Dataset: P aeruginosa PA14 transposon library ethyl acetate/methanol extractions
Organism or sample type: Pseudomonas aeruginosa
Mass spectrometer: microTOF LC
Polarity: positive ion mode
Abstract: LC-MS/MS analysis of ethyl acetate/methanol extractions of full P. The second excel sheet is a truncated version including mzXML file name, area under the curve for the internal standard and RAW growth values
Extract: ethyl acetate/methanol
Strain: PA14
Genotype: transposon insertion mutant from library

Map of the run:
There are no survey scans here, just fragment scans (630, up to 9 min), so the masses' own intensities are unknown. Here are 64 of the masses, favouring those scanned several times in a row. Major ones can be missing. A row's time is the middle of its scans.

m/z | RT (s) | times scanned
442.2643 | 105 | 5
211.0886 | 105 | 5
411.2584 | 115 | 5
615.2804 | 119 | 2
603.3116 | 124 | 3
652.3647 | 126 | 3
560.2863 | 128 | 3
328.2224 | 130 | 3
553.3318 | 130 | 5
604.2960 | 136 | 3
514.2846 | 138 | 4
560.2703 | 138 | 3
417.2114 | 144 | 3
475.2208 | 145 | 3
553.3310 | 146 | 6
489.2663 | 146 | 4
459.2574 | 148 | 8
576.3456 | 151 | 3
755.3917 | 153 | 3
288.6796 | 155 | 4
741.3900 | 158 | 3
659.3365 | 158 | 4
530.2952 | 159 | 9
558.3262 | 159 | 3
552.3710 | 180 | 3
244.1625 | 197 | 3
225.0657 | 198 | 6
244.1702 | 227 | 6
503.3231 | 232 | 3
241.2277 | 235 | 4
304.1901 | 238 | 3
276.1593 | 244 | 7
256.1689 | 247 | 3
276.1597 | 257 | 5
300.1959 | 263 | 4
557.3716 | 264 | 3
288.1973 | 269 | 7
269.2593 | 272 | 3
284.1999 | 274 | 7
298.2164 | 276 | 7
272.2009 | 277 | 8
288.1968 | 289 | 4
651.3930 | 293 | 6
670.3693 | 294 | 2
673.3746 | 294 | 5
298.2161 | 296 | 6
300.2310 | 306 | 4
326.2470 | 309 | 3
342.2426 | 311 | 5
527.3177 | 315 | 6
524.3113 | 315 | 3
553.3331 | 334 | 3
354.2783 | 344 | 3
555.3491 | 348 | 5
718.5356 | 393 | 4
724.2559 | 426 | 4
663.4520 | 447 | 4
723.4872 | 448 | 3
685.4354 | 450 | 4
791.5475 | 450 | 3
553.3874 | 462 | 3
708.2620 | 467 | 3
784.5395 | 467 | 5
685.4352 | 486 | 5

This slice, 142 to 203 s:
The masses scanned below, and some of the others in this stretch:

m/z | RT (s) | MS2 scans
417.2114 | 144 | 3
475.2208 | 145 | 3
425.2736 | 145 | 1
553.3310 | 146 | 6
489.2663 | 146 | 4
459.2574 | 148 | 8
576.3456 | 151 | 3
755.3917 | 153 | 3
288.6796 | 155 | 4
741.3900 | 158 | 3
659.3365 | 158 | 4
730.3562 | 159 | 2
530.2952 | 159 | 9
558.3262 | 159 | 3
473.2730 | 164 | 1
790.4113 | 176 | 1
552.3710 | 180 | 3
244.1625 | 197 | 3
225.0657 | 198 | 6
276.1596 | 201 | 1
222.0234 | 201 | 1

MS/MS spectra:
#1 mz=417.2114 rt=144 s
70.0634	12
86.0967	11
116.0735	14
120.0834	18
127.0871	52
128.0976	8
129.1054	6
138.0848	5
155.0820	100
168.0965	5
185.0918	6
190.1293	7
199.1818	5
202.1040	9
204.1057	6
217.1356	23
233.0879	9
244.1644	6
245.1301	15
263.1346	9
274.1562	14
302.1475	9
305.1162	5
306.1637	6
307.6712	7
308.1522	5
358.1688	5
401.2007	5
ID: Likely formula C21H28N4O5 ([M+H]+, ion C21H29N4O5+). A better scan would help confirm this.
Peak formulas, by exact mass: 358.1688 = C20H24NO5+; 302.1475 = C16H20N3O3+; 263.1346 = C9H19N4O5+; 244.1644 = C11H22N3O3+; 233.0879 = C7H13N4O5+; 217.1356 = C13H17N2O+; 199.1818 = C11H23N2O+; 185.0918 = C8H13N2O3+; 168.0965 = C4H14N3O4+; 155.0820 = C7H11N2O2+; 127.0871 = C6H11N2O+; 86.0967 = C5H12N+; 70.0634 = C4H8N+
Ranked candidates for C21H28N4O5 [M+H]+: NCC(=O)N1CCCC1C(=O)NC(Cc1ccccc1)C(=O)N1CCCC1C(=O)O (in silico): 12%; not listed: 88%

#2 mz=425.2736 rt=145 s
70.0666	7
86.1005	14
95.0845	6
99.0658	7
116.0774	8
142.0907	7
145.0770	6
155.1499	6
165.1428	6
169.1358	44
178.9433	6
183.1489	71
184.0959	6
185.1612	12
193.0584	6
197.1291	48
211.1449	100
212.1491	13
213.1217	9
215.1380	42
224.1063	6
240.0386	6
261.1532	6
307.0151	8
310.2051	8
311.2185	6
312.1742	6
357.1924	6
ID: Likely formula C21H36N4O5 ([M+H]+, ion C21H37N4O5+). A better scan would help confirm this.
Peak formulas, by exact mass: 312.1742 = C18H22N3O2+; 311.2185 = C18H31O4+; 261.1532 = C10H21N4O4+; 224.1063 = C15H14NO+; 215.1380 = C10H19N2O3+; 211.1449 = C11H19N2O2+; 197.1291 = C10H17N2O2+; 184.0959 = C9H14NO3+; 183.1489 = C10H19N2O+; 145.0770 = C9H9N2+; 95.0845 = C7H11+; 70.0666 = C4H8N+
Ranked candidates for C21H36N4O5 [M+H]+: CC(C)CC(N)C(=O)N1CCCC1C(=O)NC(C(=O)N1CCCC1C(=O)O)C(C)C (in silico): 10%; CCC(C)C(N)C(=O)N1CCCC1C(=O)NC(C(=O)N1CCCC1C(=O)O)C(C)C (in silico): 3%; not listed: 87%

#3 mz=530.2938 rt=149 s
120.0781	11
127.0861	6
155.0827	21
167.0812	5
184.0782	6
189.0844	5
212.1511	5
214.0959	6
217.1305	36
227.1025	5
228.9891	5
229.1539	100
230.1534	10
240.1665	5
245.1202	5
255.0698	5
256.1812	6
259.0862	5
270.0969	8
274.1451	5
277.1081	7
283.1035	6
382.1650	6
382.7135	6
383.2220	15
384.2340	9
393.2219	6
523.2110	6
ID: [M+H]+ of C27H39N5O6; a weak lead is CCC(C)C(NC(=O)C1CCCN1C(=O)CNC(=O)C1CCCN1C(=O)C(N)Cc1ccccc1)C(=O)O or something close to it. A better scan would help confirm this.
Peak formulas, by exact mass: 384.2340 = C20H34NO6+; 382.1650 = C22H24NO5+; 283.1035 = C11H15N4O5+; 274.1451 = C16H20NO3+; 259.0862 = C17H11N2O+; 256.1812 = C16H22N3+; 255.0698 = C9H11N4O5+; 240.1665 = C7H22N5O4+; 230.1534 = C15H20NO+; 229.1539 = C11H21N2O3+; 227.1025 = C10H15N2O4+; 217.1305 = C8H17N4O3+; 212.1511 = C9H18N5O+; 167.0812 = C8H11N2O2+; 155.0827 = C7H11N2O2+; 127.0861 = C6H11N2O+
Ranked candidates for C27H39N5O6 [M+H]+: CCC(C)C(NC(=O)C1CCCN1C(=O)CNC(=O)C1CCCN1C(=O)C(N)Cc1ccccc1)C(=O)O: 26%; CC(C)CC(NC(=O)C1CCCN1C(=O)CNC(=O)C1CCCN1C(=O)C(N)Cc1ccccc1)C(=O)O (in silico): 6%; CCC(C)C(NC(=O)C1CCCN1C(=O)C(Cc1ccccc1)NC(=O)C1CCCN1C(=O)CN)C(=O)O: 3%; not listed: 65%

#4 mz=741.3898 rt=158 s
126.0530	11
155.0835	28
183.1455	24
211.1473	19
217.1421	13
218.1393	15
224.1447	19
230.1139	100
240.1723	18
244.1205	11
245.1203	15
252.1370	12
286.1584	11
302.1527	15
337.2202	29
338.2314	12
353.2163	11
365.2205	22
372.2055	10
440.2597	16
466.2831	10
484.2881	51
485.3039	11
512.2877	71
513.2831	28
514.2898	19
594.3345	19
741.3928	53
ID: Ion formula probably C36H53N8O9+. A better scan would help confirm this.
Peak formulas, by exact mass: 741.3928 = C36H53N8O9+ precursor; 211.1473 = C16H19+
Ranked candidates for C36H52N8O9 [M+H]+: CCC(C)C(NC(=O)C1CCCN1C(=O)CNC(=O)C1CCCN1C(=O)C(N)Cc1ccccc1)C(=O)N1CCCC1C(=O)NC(CC(N)=O)C(=O)O: 28%; not listed: 72%

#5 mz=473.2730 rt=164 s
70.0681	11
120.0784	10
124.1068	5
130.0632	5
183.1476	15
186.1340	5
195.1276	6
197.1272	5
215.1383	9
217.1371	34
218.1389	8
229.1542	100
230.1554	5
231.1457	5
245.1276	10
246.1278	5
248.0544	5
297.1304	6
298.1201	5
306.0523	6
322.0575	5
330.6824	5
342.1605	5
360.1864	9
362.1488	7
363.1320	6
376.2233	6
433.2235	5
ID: Ion formula probably C25H37N4O5+. A better scan would help confirm this.
Peak formulas, by exact mass: 376.2233 = C20H30N3O4+; 342.1605 = C22H20N3O+; 298.1201 = C16H16N3O3+; 297.1304 = C22H17O+; 248.0544 = C12H10NO5+; 246.1278 = C18H16N+; 245.1276 = C14H17N2O2+; 231.1457 = C9H19N4O3+; 229.1542 = C11H21N2O3+; 215.1383 = C10H19N2O3+; 197.1272 = C10H17N2O2+; 183.1476 = C10H19N2O+
Ranked candidates for C25H36N4O5 [M+H]+: CCC(C)C(NC(=O)C1CCCN1C(=O)C(Cc1ccccc1)NC(=O)C1CCCN1)C(=O)O (in silico): 12%; not listed: 88%

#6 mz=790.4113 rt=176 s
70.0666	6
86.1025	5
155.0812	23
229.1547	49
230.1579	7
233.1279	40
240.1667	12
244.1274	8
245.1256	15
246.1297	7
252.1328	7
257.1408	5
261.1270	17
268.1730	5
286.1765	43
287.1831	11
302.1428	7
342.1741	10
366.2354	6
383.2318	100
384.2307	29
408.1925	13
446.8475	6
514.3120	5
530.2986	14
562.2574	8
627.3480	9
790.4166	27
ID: [M+H]+ of C41H55N7O9; a weak lead is CCC(C)C(NC(=O)C1CCCN1C(=O)CNC(=O)C1CCCN1C(=O)C(Cc1ccccc1)NC(=O)C1CCCN1C(=O)C(N)Cc1ccc(O)cc1)C(=O)O or something close to it.
Peak formulas, by exact mass: 790.4166 = C41H56N7O9+ precursor; 261.1270 = C19H17O+; 240.1667 = C7H22N5O4+; 233.1279 = C13H17N2O2+; 229.1547 = C11H21N2O3+; 155.0812 = C7H11N2O2+; 70.0666 = C4H8N+

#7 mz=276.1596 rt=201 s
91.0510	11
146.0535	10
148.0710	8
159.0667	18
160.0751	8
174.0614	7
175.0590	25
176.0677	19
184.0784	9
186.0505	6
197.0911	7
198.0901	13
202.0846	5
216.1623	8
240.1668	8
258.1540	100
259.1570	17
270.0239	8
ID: Ion formula probably C16H22NO3+. Much of the strong signal is not assigned to this ion.

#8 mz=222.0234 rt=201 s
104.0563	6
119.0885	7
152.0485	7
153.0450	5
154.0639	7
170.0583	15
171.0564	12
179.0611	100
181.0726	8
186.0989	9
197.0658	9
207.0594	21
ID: Probably not a sample metabolite as such: calcium adduct ion, CaC9H12NOS+.

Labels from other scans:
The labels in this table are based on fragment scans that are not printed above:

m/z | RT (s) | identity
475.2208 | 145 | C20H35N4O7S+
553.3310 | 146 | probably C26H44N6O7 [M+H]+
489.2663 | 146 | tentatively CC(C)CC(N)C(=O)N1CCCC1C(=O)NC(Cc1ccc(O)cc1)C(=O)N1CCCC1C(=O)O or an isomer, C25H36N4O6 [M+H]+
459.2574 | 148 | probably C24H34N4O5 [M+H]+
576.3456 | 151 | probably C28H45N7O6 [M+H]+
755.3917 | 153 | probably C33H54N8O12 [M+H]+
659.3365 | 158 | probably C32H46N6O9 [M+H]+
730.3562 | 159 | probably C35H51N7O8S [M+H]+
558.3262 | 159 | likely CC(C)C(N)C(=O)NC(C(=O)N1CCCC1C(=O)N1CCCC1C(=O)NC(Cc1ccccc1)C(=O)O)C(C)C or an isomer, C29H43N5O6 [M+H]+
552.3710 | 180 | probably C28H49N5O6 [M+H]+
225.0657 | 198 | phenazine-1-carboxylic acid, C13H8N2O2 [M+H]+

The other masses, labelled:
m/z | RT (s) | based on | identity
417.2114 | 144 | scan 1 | probably C21H28N4O5 [M+H]+
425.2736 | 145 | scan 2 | probably C21H36N4O5 [M+H]+
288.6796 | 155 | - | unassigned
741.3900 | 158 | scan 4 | tentatively C36H53N8O9+
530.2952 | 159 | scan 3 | tentatively CCC(C)C(NC(=O)C1CCCN1C(=O)CNC(=O)C1CCCN1C(=O)C(N)Cc1ccccc1)C(=O)O or an isomer, C27H39N5O6 [M+H]+
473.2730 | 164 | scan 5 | tentatively C25H37N4O5+
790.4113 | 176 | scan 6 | tentatively CCC(C)C(NC(=O)C1CCCN1C(=O)CNC(=O)C1CCCN1C(=O)C(Cc1ccccc1)NC(=O)C1CCCN1C(=O)C(N)Cc1ccc(O)cc1)C(=O)O or an isomer, C41H55N7O9 [M+H]+
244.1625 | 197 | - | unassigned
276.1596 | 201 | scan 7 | tentatively C16H22NO3+ (the spectrum may be mixed)
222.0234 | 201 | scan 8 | probably a calcium adduct ion